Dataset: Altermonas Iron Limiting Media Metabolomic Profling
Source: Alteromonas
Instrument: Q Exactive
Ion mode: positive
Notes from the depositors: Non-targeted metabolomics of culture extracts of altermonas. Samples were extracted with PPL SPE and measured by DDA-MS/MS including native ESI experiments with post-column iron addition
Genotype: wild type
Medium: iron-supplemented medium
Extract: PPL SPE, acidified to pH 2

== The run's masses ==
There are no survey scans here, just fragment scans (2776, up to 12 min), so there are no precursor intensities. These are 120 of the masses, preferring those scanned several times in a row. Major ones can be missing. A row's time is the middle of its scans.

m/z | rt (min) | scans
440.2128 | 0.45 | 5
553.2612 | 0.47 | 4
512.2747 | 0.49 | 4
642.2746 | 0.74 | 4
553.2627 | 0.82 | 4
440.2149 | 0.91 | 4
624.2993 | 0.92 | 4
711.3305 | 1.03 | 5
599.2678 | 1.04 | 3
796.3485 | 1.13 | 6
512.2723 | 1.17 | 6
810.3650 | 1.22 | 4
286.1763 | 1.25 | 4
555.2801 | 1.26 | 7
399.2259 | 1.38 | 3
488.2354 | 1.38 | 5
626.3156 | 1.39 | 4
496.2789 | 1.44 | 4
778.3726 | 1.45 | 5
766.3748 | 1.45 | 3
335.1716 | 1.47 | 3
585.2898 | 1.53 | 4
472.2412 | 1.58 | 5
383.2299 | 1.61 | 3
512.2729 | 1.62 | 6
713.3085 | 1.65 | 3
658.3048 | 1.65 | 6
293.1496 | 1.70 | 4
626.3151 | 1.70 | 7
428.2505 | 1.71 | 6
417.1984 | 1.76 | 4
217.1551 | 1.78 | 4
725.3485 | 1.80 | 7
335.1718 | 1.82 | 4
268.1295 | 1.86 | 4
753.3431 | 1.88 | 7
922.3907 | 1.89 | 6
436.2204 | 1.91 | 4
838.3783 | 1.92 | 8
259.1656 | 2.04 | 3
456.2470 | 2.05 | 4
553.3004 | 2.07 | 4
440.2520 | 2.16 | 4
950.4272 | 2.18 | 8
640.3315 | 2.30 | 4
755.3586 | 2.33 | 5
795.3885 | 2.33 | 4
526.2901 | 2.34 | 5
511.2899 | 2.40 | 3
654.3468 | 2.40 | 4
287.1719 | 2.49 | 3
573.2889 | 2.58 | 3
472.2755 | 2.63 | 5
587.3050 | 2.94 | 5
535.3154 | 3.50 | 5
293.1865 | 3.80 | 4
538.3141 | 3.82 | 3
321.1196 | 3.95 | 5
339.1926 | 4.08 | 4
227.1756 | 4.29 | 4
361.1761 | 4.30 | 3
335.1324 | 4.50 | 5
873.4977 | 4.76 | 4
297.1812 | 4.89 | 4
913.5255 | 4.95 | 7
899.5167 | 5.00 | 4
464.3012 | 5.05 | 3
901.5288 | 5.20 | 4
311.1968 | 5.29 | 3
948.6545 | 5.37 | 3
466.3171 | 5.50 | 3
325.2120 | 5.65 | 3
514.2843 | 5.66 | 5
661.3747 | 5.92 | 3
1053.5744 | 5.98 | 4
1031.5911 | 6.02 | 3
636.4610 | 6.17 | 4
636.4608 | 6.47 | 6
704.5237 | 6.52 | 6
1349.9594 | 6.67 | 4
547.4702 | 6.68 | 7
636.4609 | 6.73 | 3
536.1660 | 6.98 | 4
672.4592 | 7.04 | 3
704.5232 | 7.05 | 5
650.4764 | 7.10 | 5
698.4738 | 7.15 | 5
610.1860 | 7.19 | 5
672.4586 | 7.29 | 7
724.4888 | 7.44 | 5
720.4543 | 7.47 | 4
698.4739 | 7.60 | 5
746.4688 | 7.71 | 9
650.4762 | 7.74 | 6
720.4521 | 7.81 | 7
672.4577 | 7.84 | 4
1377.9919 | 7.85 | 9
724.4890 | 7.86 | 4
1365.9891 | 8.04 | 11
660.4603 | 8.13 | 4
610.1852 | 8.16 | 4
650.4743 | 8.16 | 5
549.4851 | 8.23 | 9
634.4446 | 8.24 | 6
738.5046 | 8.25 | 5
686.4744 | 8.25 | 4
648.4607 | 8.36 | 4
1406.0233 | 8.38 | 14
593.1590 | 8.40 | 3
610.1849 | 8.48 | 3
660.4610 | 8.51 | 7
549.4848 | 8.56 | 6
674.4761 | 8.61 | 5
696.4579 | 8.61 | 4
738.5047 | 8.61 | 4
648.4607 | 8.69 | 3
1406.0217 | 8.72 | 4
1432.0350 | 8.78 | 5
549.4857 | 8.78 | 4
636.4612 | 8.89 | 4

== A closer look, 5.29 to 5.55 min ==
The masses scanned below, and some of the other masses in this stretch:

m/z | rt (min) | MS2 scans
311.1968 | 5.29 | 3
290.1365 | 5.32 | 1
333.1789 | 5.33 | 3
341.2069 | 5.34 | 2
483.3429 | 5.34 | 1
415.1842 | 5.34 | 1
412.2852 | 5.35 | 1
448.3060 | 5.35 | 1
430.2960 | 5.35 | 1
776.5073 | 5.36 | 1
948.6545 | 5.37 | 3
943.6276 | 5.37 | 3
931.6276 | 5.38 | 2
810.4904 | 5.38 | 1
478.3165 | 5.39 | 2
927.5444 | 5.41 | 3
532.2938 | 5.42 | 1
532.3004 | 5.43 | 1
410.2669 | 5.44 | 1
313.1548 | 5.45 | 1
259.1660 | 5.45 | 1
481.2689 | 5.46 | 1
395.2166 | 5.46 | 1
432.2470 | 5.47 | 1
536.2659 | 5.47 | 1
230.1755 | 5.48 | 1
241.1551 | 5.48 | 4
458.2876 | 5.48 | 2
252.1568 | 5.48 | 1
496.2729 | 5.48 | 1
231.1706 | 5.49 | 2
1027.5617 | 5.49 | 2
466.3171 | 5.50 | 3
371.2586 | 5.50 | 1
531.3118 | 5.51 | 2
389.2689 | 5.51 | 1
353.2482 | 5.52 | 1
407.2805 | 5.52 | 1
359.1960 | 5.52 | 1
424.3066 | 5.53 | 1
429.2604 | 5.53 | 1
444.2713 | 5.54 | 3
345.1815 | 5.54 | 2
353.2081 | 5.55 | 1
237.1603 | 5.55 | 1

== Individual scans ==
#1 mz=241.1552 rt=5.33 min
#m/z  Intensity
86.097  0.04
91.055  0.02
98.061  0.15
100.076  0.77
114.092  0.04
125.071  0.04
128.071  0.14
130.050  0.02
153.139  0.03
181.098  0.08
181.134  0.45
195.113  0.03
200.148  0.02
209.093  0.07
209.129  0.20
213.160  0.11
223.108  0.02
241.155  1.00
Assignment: Likely formula C12H20N2O3 ([M+H]+, ion C12H21N2O3+). Likely class: Carboxylic acids and derivatives.
Annotated peaks:
  241.155 = C12H21N2O3+ (precursor)
  213.160 = C11H21N2O2+ (CO lost)
  209.129 = C11H17N2O2+ (CH4O lost)
  195.113 = C10H15N2O2+ (C2H6O lost)
  181.134 = C10H17N2O+ (C2H4O2 lost)
  181.098 = C9H13N2O2+ (C3H8O lost)
  153.139 = C9H17N2+ (C3H4O3 lost)
  128.071 = C6H10NO2+ (C6H11NO lost)
  125.071 = C6H9N2O+ (C6H12O2 lost)
  114.092 = C6H12NO+ (C6H9NO2 lost)
  100.076 = C5H10NO+ (C7H11NO2 lost)
  98.061 = C5H8NO+ (C7H13NO2 lost)
  86.097 = C5H12N+ (C7H9NO3 lost)
Possible structures for C12H20N2O3 [M+H]+ (probability):
  Gallaecimonamide B, COC12CCCN1C(=O)C(CC(C)C)NC2=O: 21%
  Methylcordysinin A, COC1CCC2C(=O)NC(CC(C)C)C(=O)N12: 13%
  none of these: 66%

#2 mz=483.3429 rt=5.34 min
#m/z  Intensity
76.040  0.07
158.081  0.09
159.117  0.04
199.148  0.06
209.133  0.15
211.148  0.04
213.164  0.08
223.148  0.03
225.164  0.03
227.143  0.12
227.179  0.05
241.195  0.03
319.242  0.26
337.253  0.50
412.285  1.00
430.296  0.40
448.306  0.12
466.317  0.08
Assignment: Putatively glycocholic acid (C26H43NO6, [M+NH4]+): CC(CCC(=O)NCC(=O)O)C1CCC2C3C(O)CC4CC(O)CCC4(C)C3CC(O)C12C. Belongs to Lipids and lipid-like molecules > Steroids and steroid derivatives.
Annotated peaks:
  430.296 = C26H40NO4+ (2 H2O + NH3 lost)
  412.285 = C26H38NO3+
  337.253 = C24H33O+
  319.242 = C24H31+
  241.195 = C18H25+
  227.143 = C16H19O+
  225.164 = C17H21+
  223.148 = C17H19+
  213.164 = C16H21+
  211.148 = C16H19+
  209.133 = C16H17+
  199.148 = C15H19+
  159.117 = C12H15+
  158.081 = C7H12NO3+
  76.040 = C2H6NO2+

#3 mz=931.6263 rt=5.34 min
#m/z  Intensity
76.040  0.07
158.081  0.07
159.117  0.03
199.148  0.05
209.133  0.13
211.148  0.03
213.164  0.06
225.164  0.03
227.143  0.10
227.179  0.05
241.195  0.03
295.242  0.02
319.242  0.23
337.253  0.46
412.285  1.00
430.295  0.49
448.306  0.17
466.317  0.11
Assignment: Elutes with scan 2, and together they fit one molecule, C26H43NO6, as [M+NH4]+ there and [2M+H]+ here. That would make the ion C52H87N2O12+.
Annotated peaks:
  466.317 = C26H44NO6+
  448.306 = C26H42NO5+
  430.295 = C26H40NO4+
  412.285 = C26H38NO3+
  337.253 = C24H33O+
  319.242 = C24H31+
  227.143 = C16H19O+
  213.164 = C16H21+
  209.133 = C16H17+
  199.148 = C15H19+
  158.081 = C7H12NO3+
  76.040 = C2H6NO2+

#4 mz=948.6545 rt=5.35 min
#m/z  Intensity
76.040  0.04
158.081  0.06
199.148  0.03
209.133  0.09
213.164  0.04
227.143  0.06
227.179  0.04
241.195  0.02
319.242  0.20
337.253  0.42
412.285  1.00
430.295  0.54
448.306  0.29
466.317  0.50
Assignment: Elutes with scan 2, and the two masses fit one molecule, C26H43NO6, as [M+NH4]+ there and [2M+NH4]+ here. Tentatively glycocholic acid, CC(CCC(=O)NCC(=O)O)C1CCC2C3C(O)CC4CC(O)CCC4(C)C3CC(O)C12C (C26H43NO6, [2M+NH4]+). Likely class: Steroids and steroid derivatives. This ion alone may not settle the call.
Annotated peaks:
  466.317 = C26H44NO6+
  448.306 = C26H42NO5+
  430.295 = C26H40NO4+
  412.285 = C26H38NO3+
  337.253 = C24H33O+
  319.242 = C24H31+
  227.143 = C16H19O+
  213.164 = C16H21+
  209.133 = C16H17+
  158.081 = C7H12NO3+
  76.040 = C2H6NO2+

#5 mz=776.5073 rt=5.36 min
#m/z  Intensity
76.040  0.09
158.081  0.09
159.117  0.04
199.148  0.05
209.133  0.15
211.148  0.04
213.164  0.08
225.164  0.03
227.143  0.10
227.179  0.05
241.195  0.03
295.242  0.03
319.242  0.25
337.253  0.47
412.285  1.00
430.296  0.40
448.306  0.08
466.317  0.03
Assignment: Fragments with one fitting formula: 158.081 C7H12NO3+, 76.040 C2H6NO2+. No formula scored well. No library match.

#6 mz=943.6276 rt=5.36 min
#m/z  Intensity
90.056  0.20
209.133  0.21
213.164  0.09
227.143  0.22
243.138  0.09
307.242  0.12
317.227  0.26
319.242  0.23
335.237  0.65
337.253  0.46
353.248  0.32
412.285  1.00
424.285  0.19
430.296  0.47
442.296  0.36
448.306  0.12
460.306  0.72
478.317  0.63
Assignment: Fragments with one fitting formula: 90.056 C3H8NO2+. No formula scored well. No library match.

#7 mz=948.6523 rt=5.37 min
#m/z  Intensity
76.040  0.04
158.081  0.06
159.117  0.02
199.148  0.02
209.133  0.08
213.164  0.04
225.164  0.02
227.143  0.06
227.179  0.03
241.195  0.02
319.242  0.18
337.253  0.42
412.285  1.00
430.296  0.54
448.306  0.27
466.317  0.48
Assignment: Elutes with scan 2, and together they fit one molecule, C26H43NO6, as [M+NH4]+ there and [2M+NH4]+ here. Tentatively glycocholic acid, CC(CCC(=O)NCC(=O)O)C1CCC2C3C(O)CC4CC(O)CCC4(C)C3CC(O)C12C (C26H43NO6, [2M+NH4]+). Likely class: Steroids and steroid derivatives. This ion alone may not settle the call.
Annotated peaks:
  466.317 = C26H44NO6+
  448.306 = C26H42NO5+
  430.296 = C26H40NO4+
  412.285 = C26H38NO3+
  337.253 = C24H33O+
  319.242 = C24H31+
  227.143 = C16H19O+
  213.164 = C16H21+
  209.133 = C16H17+
  158.081 = C7H12NO3+
  76.040 = C2H6NO2+

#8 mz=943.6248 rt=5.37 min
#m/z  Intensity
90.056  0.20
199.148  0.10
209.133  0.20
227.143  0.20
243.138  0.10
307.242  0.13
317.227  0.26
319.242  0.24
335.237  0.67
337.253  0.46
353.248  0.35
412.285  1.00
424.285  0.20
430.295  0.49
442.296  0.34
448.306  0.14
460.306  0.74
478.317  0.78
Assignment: Fragments with one fitting formula: 90.056 C3H8NO2+. No formula scored well. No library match.

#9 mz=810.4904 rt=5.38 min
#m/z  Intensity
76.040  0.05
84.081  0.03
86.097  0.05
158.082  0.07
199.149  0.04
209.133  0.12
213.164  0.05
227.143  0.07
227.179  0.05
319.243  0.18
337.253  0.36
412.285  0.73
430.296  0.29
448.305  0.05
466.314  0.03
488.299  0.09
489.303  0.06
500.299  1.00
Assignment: Fragments with one fitting formula: 158.082 C7H12NO3+, 86.097 C5H12N+. No formula scored well. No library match.

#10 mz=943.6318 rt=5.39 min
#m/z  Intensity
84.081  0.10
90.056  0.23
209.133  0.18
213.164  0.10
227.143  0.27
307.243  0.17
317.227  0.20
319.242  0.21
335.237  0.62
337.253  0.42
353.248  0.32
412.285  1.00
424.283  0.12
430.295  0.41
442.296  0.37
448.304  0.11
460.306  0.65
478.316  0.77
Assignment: Fragments with one fitting formula: 90.056 C3H8NO2+, 84.081 C5H10N+. No formula scored well. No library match.

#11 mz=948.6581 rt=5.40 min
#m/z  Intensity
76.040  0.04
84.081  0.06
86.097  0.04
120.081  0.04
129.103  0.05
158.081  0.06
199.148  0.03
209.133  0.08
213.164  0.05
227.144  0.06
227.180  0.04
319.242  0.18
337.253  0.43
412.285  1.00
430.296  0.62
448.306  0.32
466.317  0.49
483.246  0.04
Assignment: Comes out with scan 2, and together they fit one molecule, C26H43NO6, as [M+NH4]+ there and [2M+NH4]+ here. Tentatively glycocholic acid, CC(CCC(=O)NCC(=O)O)C1CCC2C3C(O)CC4CC(O)CCC4(C)C3CC(O)C12C (C26H43NO6, [2M+NH4]+). Likely class: Steroids and steroid derivatives. This ion alone may not settle the call.
Annotated peaks:
  466.317 = C26H44NO6+
  448.306 = C26H42NO5+
  430.296 = C26H40NO4+
  412.285 = C26H38NO3+
  337.253 = C24H33O+
  319.242 = C24H31+
  227.144 = C16H19O+
  213.164 = C16H21+
  209.133 = C16H17+
  158.081 = C7H12NO3+
  129.103 = C6H13N2O+
  86.097 = C5H12N+
  84.081 = C5H10N+

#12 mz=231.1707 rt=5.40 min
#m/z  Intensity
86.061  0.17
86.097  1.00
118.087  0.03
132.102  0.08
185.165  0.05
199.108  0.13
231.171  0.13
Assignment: [M+H]+ of C11H22N2O3; a weak lead is H-Ile-Val-OH, CCC(C)C(N)C(=O)NC(C(=O)O)C(C)C or something close to it. Likely class: Carboxylic acids and derivatives.
Annotated peaks:
  231.171 = C11H23N2O3+ (precursor)
  185.165 = C10H21N2O+ (CH2O2 lost)
  132.102 = C6H14NO2+ (C5H9NO lost)
  86.097 = C5H12N+ (C6H11NO3 lost)
  86.061 = C4H8NO+ (C7H15NO2 lost)
Possible structures for C11H22N2O3 [M+H]+ (probability):
  H-Ile-Val-OH, CCC(C)C(N)C(=O)NC(C(=O)O)C(C)C: 25%
  Leucylvaline, CC(C)CC(N)C(=O)NC(C(=O)O)C(C)C: 6%
  none of these: 69%

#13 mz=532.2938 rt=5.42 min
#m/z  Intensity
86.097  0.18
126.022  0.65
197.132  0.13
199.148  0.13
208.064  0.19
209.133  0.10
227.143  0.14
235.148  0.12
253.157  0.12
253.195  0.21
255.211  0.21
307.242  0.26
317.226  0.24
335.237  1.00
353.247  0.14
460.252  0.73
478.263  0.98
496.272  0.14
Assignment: Likely formula C26H45NO8S ([M+H]+, ion C26H46NO8S+). Likely class: Steroids and steroid derivatives.
Annotated peaks:
  496.272 = C26H42NO6S+ (2 H2O lost)
  478.263 = C26H40NO5S+ (3 H2O lost)
  460.252 = C26H38NO4S+
  353.247 = C24H33O2+
  335.237 = C24H31O+
  317.226 = C24H29+
  307.242 = C23H31+
  255.211 = C19H27+
  253.195 = C19H25+
  235.148 = C18H19+
  227.143 = C16H19O+
  209.133 = C16H17+
  208.064 = C7H14NO4S+
  199.148 = C15H19+
  197.132 = C15H17+
  126.022 = C2H8NO3S+
  86.097 = C5H12N+
Possible structures for C26H45NO8S [M+H]+ (probability):
  CC(CC(O)C(=O)NCCS(=O)(=O)O)C1CCC2C3C(O)CC4CC(O)CCC4(C)C3CC(O)C12C: 45%
  CC(CC(O)C(=O)NCCS(=O)(=O)O)C1CC(O)C2C3C(O)CC4CC(O)CCC4(C)C3CCC12C: 7%
  none of these: 48%

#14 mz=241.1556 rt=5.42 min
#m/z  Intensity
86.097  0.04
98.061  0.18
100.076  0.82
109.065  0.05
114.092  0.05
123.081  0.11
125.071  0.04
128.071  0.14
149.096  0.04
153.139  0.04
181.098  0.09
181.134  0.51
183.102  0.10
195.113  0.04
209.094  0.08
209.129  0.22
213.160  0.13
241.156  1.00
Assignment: Likely formula C12H20N2O3 ([M+H]+, ion C12H21N2O3+). Likely class: Carboxylic acids and derivatives.
Annotated peaks:
  241.156 = C12H21N2O3+ (precursor)
  213.160 = C11H21N2O2+ (CO lost)
  209.129 = C11H17N2O2+ (CH4O lost)
  195.113 = C10H15N2O2+ (C2H6O lost)
  183.102 = C10H15O3+ (C2H6N2 lost)
  181.134 = C10H17N2O+ (C2H4O2 lost)
  181.098 = C9H13N2O2+ (C3H8O lost)
  153.139 = C9H17N2+ (C3H4O3 lost)
  149.096 = C10H13O+ (C2H8N2O2 lost)
  128.071 = C6H10NO2+ (C6H11NO lost)
  125.071 = C6H9N2O+ (C6H12O2 lost)
  123.081 = C8H11O+ (C4H10N2O2 lost)
  114.092 = C6H12NO+ (C6H9NO2 lost)
  109.065 = C7H9O+ (C5H12N2O2 lost)
  100.076 = C5H10NO+ (C7H11NO2 lost)
  98.061 = C5H8NO+ (C7H13NO2 lost)
  86.097 = C5H12N+ (C7H9NO3 lost)
Possible structures for C12H20N2O3 [M+H]+ (probability):
  Gallaecimonamide B, COC12CCCN1C(=O)C(CC(C)C)NC2=O: 21%
  Methylcordysinin A, COC1CCC2C(=O)NC(CC(C)C)C(=O)N12: 13%
  none of these: 66%

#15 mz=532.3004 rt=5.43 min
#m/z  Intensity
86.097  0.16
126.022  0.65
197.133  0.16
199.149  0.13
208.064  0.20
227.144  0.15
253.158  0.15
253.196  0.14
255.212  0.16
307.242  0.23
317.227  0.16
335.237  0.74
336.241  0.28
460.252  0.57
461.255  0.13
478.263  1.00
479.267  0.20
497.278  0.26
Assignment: Fragments with one fitting formula: 86.097 C5H12N+. No formula scored well. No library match.

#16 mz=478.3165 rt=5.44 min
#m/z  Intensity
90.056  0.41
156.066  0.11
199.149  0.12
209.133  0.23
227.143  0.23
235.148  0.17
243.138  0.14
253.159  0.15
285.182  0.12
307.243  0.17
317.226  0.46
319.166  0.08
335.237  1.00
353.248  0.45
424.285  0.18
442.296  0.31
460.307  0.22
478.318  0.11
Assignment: Ion formula C27H44NO6+; adduct and structure open. Likely class: Steroids and steroid derivatives.
Annotated peaks:
  478.318 = C27H44NO6+ (precursor)
  460.307 = C27H42NO5+ (H2O lost)
  442.296 = C27H40NO4+ (2 H2O lost)
  424.285 = C27H38NO3+ (3 H2O lost)
  353.248 = C24H33O2+
  335.237 = C24H31O+
  317.226 = C24H29+
  253.159 = C18H21O+
  243.138 = C16H19O2+
  235.148 = C18H19+
  227.143 = C16H19O+
  209.133 = C16H17+
  199.149 = C15H19+
  156.066 = C7H10NO3+
  90.056 = C3H8NO2+

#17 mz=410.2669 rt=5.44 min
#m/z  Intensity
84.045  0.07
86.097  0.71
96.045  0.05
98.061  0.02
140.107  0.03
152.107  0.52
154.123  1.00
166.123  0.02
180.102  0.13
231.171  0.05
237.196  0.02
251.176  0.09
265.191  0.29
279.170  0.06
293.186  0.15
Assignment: Best ion formula, uncertain: C21H36N3O5+. This ion alone may not settle the call.
Annotated peaks:
  293.186 = C16H25N2O3+ (C5H11NO2 lost)
  279.170 = C15H23N2O3+ (C6H13NO2 lost)
  265.191 = C15H25N2O2+ (C6H11NO3 lost)
  251.176 = C14H23N2O2+ (C7H13NO3 lost)
  231.171 = C11H23N2O3+ (C10H13NO2 lost)
  180.102 = C10H14NO2+
  154.123 = C9H16NO+
  152.107 = C9H14NO+
  96.045 = C5H6NO+
  86.097 = C5H12N+
  84.045 = C4H6NO+

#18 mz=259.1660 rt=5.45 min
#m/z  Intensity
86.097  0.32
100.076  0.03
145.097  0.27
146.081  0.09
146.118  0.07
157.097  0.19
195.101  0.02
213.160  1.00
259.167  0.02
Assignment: [M+H]+ of C12H22N2O4; a weak lead is CC(C)CC(=NO)C(=O)NC(CC(C)C)C(=O)O or something close to it. Likely class: Carboxylic acids and derivatives.
Annotated peaks:
  259.167 = C12H23N2O4+ (precursor)
  213.160 = C11H21N2O2+ (CH2O2 lost)
  157.097 = C7H13N2O2+ (C5H10O2 lost)
  146.118 = C7H16NO2+ (C5H7NO2 lost)
  146.081 = C6H12NO3+ (C6H11NO lost)
  145.097 = C6H13N2O2+ (C6H10O2 lost)
  86.097 = C5H12N+ (C7H11NO4 lost)

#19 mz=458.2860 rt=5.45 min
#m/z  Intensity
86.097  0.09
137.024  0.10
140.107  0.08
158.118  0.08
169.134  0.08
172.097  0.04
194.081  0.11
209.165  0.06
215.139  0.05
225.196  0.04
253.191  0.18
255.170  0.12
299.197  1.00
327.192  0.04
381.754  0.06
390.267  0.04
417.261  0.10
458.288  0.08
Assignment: Likely formula C22H39N3O7 ([M+H]+, ion C22H40N3O7+). Likely class: Carboxylic acids and derivatives.
Annotated peaks:
  458.288 = C22H40N3O7+ (precursor)
  417.261 = C20H37N2O7+ (C2H3N lost)
  327.192 = C16H27N2O5+ (C6H13NO2 lost)
  299.197 = C15H27N2O4+ (C7H13NO3 lost)
  255.170 = C13H23N2O3+
  253.191 = C14H25N2O2+
  225.196 = C13H25N2O+
  215.139 = C10H19N2O3+
  209.165 = C12H21N2O+
  194.081 = C10H12NO3+
  172.097 = C8H14NO3+
  169.134 = C9H17N2O+
  158.118 = C8H16NO2+
  140.107 = C8H14NO+
  137.024 = C7H5O3+
  86.097 = C5H12N+

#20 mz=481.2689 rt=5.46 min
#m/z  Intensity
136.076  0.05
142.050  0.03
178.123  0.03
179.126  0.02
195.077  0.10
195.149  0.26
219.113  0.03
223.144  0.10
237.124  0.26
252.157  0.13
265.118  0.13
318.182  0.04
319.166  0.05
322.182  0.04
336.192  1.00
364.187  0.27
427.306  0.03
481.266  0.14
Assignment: Likely formula C23H36N4O7 ([M+H]+, ion C23H37N4O7+).
Annotated peaks:
  481.266 = C23H37N4O7+ (precursor)
  364.187 = C18H26N3O5+ (C5H11NO2 lost)
  336.192 = C17H26N3O4+ (C6H11NO3 lost)
  319.166 = C17H23N2O4+ (C6H14N2O3 lost)
  265.118 = C13H17N2O4+
  237.124 = C12H17N2O3+
  223.144 = C12H19N2O2+
  195.149 = C11H19N2O+
  195.077 = C9H11N2O3+
  136.076 = C8H10NO+

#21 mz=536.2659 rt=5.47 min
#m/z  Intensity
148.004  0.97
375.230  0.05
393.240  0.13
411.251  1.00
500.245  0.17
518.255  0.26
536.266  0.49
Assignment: Likely CC(CCC(=O)NCCS(=O)(=O)O)C1CCC2C3C(O)CC4CC(=O)CCC4(C)C3CC(O)C12C or a close isomer (C26H43NO7S, [M+Na]+). Likely class: Steroids and steroid derivatives.
Annotated peaks:
  536.266 = C26H43NNaO7S+ (precursor)
  518.255 = C26H41NNaO6S+ (H2O lost)
  411.251 = C24H36NaO4+ (C2H7NO3S lost)
Possible structures for C26H43NO7S [M+Na]+ (probability):
  CC(CCC(=O)NCCS(=O)(=O)O)C1CCC2C3C(O)CC4CC(=O)CCC4(C)C3CC(O)C12C: 29%
  none of these: 71%

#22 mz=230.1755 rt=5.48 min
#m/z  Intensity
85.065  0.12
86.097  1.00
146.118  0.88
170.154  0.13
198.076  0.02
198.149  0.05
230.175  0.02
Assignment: Likely formula C12H23NO3 ([M+H]+, ion C12H24NO3+). Likely class: Carboxylic acids and derivatives.
Annotated peaks:
  230.175 = C12H24NO3+ (precursor)
  198.149 = C11H20NO2+ (CH4O lost)
  170.154 = C10H20NO+ (C2H4O2 lost)
  146.118 = C7H16NO2+ (C5H8O lost)
  86.097 = C5H12N+ (C7H12O3 lost)
  85.065 = C5H9O+ (C7H15NO2 lost)
Possible structures for C12H23NO3 [M+H]+ (probability):
  methyl 4-methyl-2-(pentanoylamino)pentanoate, CCCCC(=O)NC(CC(C)C)C(=O)OC: 10%
  none of these: 90%

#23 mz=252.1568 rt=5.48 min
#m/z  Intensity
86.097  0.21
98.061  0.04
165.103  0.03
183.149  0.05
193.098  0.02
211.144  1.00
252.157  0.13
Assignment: Comes out with scan 22, and the two masses fit one molecule, C12H23NO3, as [M+H]+ there and [M+Na]+ here. That would make the ion C12H23NNaO3+.

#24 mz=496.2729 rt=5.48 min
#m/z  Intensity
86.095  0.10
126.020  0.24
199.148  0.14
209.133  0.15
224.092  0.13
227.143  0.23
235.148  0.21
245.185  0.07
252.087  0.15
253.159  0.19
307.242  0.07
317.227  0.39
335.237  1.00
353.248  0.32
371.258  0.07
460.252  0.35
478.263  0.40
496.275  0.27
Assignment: Elutes with scan 13, and the two masses fit one molecule, C26H45NO8S, as [M+H]+ there and [M+H-2H2O]+ here. So this ion is probably C26H42NO6S+.
Annotated peaks:
  496.275 = C26H42NO6S+ (precursor)
  478.263 = C26H40NO5S+ (H2O lost)
  460.252 = C26H38NO4S+ (2 H2O lost)
  371.258 = C24H35O3+ (C2H7NO3S lost)
  353.248 = C24H33O2+
  335.237 = C24H31O+
  317.227 = C24H29+
  307.242 = C23H31+
  253.159 = C18H21O+
  252.087 = C12H14NO5+
  235.148 = C18H19+
  227.143 = C16H19O+
  224.092 = C11H14NO4+
  209.133 = C16H17+
  199.148 = C15H19+

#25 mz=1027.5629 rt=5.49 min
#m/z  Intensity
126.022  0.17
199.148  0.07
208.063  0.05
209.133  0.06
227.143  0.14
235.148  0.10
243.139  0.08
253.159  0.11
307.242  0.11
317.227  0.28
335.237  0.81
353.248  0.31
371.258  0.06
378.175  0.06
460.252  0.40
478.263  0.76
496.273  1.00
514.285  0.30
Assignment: Appears at about the same time as scan 21, and together they fit one molecule, C26H43NO7S, as [M+Na]+ there and [2M+H]+ here. The ion is then C52H87N2O14S2+.
Annotated peaks:
  496.273 = C26H42NO6S+
  478.263 = C26H40NO5S+
  460.252 = C26H38NO4S+
  371.258 = C24H35O3+
  243.139 = C16H19O2+
  227.143 = C16H19O+
  199.148 = C15H19+
  126.022 = C2H8NO3S+

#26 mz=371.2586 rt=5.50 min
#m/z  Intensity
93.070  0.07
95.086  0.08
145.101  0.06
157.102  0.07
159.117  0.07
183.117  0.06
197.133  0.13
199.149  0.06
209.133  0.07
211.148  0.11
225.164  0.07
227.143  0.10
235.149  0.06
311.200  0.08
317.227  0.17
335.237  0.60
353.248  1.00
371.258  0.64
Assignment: Ion formula C24H35O3+; adduct and structure open. Likely class: Steroids and steroid derivatives.
Annotated peaks:
  371.258 = C24H35O3+ (precursor)
  353.248 = C24H33O2+ (H2O lost)
  335.237 = C24H31O+ (2 H2O lost)
  317.227 = C24H29+ (3 H2O lost)
  311.200 = C21H27O2+ (C3H8O lost)
  227.143 = C16H19O+ (C8H16O2 lost)
  225.164 = C17H21+ (C7H14O3 lost)
  211.148 = C16H19+ (C8H16O3 lost)
  209.133 = C16H17+ (C8H18O3 lost)
  199.149 = C15H19+ (C9H16O3 lost)
  197.133 = C15H17+ (C9H18O3 lost)
  183.117 = C14H15+ (C10H20O3 lost)
  159.117 = C12H15+
  157.102 = C12H13+
  145.101 = C11H13+
  95.086 = C7H11+
  93.070 = C7H9+

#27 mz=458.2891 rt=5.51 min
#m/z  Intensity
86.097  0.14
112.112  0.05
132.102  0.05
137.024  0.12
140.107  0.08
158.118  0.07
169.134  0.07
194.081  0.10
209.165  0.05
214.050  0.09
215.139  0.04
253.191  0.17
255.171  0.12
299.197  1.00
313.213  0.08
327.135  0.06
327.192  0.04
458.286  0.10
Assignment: Likely formula C22H39N3O7 ([M+H]+, ion C22H40N3O7+). Likely class: Carboxylic acids and derivatives.
Annotated peaks:
  458.286 = C22H40N3O7+ (precursor)
  327.192 = C16H27N2O5+ (C6H13NO2 lost)
  313.213 = C16H29N2O4+ (C6H11NO3 lost)
  299.197 = C15H27N2O4+ (C7H13NO3 lost)
  255.171 = C13H23N2O3+
  253.191 = C14H25N2O2+
  215.139 = C10H19N2O3+
  214.050 = C12H8NO3+
  209.165 = C12H21N2O+
  194.081 = C10H12NO3+
  169.134 = C9H17N2O+
  158.118 = C8H16NO2+
  140.107 = C8H14NO+
  137.024 = C7H5O3+
  132.102 = C6H14NO2+
  112.112 = C7H14N+
  86.097 = C5H12N+

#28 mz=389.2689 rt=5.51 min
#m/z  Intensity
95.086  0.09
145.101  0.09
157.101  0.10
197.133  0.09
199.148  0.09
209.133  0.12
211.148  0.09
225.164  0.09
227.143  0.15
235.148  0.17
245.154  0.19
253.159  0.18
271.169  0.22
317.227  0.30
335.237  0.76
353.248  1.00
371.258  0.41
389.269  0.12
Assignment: Ion formula C24H37O4+; adduct and structure open. Likely class: Steroids and steroid derivatives.
Annotated peaks:
  389.269 = C24H37O4+ (precursor)
  371.258 = C24H35O3+ (H2O lost)
  353.248 = C24H33O2+ (2 H2O lost)
  335.237 = C24H31O+ (3 H2O lost)
  317.227 = C24H29+
  271.169 = C18H23O2+ (C6H14O2 lost)
  245.154 = C16H21O2+ (C8H16O2 lost)
  227.143 = C16H19O+ (C8H18O3 lost)
  225.164 = C17H21+ (C7H16O4 lost)
  211.148 = C16H19+ (C8H18O4 lost)
  209.133 = C16H17+
  199.148 = C15H19+ (C9H18O4 lost)
  197.133 = C15H17+ (C9H20O4 lost)
  157.101 = C12H13+
  145.101 = C11H13+
  95.086 = C7H11+

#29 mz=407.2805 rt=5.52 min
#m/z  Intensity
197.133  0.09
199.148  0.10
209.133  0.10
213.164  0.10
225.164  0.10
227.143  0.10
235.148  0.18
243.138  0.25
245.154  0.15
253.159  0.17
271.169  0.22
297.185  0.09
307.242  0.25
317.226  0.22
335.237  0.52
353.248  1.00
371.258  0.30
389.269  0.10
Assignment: Level 2: 3-alpha-7-beta-12-keto | C24H38O5 | [M+H]+ | CC(CCC(=O)O)C1CCC2C3C(O)CC4CC(O)CCC4(C)C3CC(=O)C12C. (Lipids and lipid-like molecules / Steroids and steroid derivatives).
Annotated peaks:
  389.269 = C24H37O4+ (H2O lost)
  371.258 = C24H35O3+ (2 H2O lost)
  353.248 = C24H33O2+ (3 H2O lost)
  335.237 = C24H31O+
  317.226 = C24H29+
  307.242 = C23H31+
  245.154 = C16H21O2+ (C8H18O3 lost)
  213.164 = C16H21+ (C8H18O5 lost)
  209.133 = C16H17+
  199.148 = C15H19+
  197.133 = C15H17+

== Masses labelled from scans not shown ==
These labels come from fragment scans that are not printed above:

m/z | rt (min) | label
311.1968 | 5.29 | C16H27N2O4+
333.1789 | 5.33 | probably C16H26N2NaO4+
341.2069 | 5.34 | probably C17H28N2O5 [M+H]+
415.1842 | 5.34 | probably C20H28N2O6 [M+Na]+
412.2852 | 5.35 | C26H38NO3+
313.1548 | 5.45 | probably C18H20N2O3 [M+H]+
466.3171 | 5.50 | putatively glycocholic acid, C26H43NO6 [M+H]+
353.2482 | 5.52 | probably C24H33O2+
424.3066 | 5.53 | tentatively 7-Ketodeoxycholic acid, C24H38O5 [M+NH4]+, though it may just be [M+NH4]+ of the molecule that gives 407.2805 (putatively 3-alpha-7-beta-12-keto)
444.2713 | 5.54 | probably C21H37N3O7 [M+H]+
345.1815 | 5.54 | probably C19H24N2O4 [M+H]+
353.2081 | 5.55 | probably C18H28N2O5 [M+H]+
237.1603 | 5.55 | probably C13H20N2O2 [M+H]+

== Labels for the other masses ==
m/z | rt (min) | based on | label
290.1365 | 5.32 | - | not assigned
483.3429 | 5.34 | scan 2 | putatively glycocholic acid, C26H43NO6 [M+NH4]+
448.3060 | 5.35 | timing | probably [M+H-H2O]+ of the molecule that gives 483.3429 (putatively glycocholic acid)
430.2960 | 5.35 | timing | probably [M+H-2H2O]+ of the molecule that gives 483.3429 (putatively glycocholic acid)
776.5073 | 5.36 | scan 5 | not assigned
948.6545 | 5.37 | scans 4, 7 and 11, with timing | probably [2M+NH4]+ of the molecule that gives 483.3429 (putatively glycocholic acid)
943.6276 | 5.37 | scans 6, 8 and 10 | not assigned
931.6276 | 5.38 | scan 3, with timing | probably [2M+H]+ of the molecule that gives 483.3429 (putatively glycocholic acid)
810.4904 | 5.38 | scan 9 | not assigned
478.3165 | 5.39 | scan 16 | C27H44NO6+
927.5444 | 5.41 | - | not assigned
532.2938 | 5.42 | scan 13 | probably C26H45NO8S [M+H]+
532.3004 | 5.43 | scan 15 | not assigned
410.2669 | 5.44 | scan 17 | tentatively C21H36N3O5+
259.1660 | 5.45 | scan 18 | tentatively CC(C)CC(=NO)C(=O)NC(CC(C)C)C(=O)O or an isomer, C12H22N2O4 [M+H]+
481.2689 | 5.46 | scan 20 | probably C23H36N4O7 [M+H]+
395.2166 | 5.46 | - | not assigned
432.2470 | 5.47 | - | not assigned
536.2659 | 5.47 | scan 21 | likely CC(CCC(=O)NCCS(=O)(=O)O)C1CCC2C3C(O)CC4CC(=O)CCC4(C)C3CC(O)C12C or an isomer, C26H43NO7S [M+Na]+
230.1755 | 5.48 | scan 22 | probably C12H23NO3 [M+H]+
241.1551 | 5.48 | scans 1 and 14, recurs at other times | probably C12H20N2O3 [M+H]+ (perhaps background, or a peak's tail)
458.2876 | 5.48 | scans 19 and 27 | probably C22H39N3O7 [M+H]+
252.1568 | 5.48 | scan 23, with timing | probably [M+Na]+ of the molecule that gives 230.1755 (C12H23NO3)
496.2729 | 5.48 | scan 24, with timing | probably [M+H-2H2O]+ of the molecule that gives 532.2938 (C26H45NO8S)
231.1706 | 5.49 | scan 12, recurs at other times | tentatively H-Ile-Val-OH or an isomer, C11H22N2O3 [M+H]+ (perhaps background, or a peak's tail)
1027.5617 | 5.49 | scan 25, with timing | probably [2M+H]+ of the molecule that gives 536.2659 (C26H43NO7S)
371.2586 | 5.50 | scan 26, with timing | probably [M+H-2H2O]+ of the molecule that gives 407.2805 (putatively 3-alpha-7-beta-12-keto)
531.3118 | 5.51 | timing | probably [M+NH4]+ of the molecule that gives 536.2659 (C26H43NO7S)
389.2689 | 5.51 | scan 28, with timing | probably [M+H-H2O]+ of the molecule that gives 407.2805 (putatively 3-alpha-7-beta-12-keto)
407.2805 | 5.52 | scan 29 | putatively 3-alpha-7-beta-12-keto, C24H38O5 [M+H]+
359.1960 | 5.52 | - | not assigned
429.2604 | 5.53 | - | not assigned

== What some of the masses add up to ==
- At 5.34 min, 5 masses probably come from one molecule, putatively glycocholic acid (C26H43NO6): 483.3429 [M+NH4]+, 448.3060 [M+H-H2O]+, 430.2960 [M+H-2H2O]+, 931.6276 [2M+H]+ and 948.6545 [2M+NH4]+.
- At 5.42 min, 2 masses probably come from one molecule, C26H45NO8S: 532.2938 [M+H]+ and 496.2729 [M+H-2H2O]+.
- At 5.47 min, 3 masses probably come from one molecule, likely CC(CCC(=O)NCCS(=O)(=O)O)C1CCC2C3C(O)CC4CC(=O)CCC4(C)C3CC(O)C12C or an isomer (C26H43NO7S): 536.2659 [M+Na]+, 531.3118 [M+NH4]+ and 1027.5617 [2M+H]+.
- At 5.48 min, 2 masses probably come from one molecule, C12H23NO3: 230.1755 [M+H]+ and 252.1568 [M+Na]+.
- At 5.52 min, 3 masses probably come from one molecule, putatively 3-alpha-7-beta-12-keto (C24H38O5): 407.2805 [M+H]+, 389.2689 [M+H-H2O]+ and 371.2586 [M+H-2H2O]+.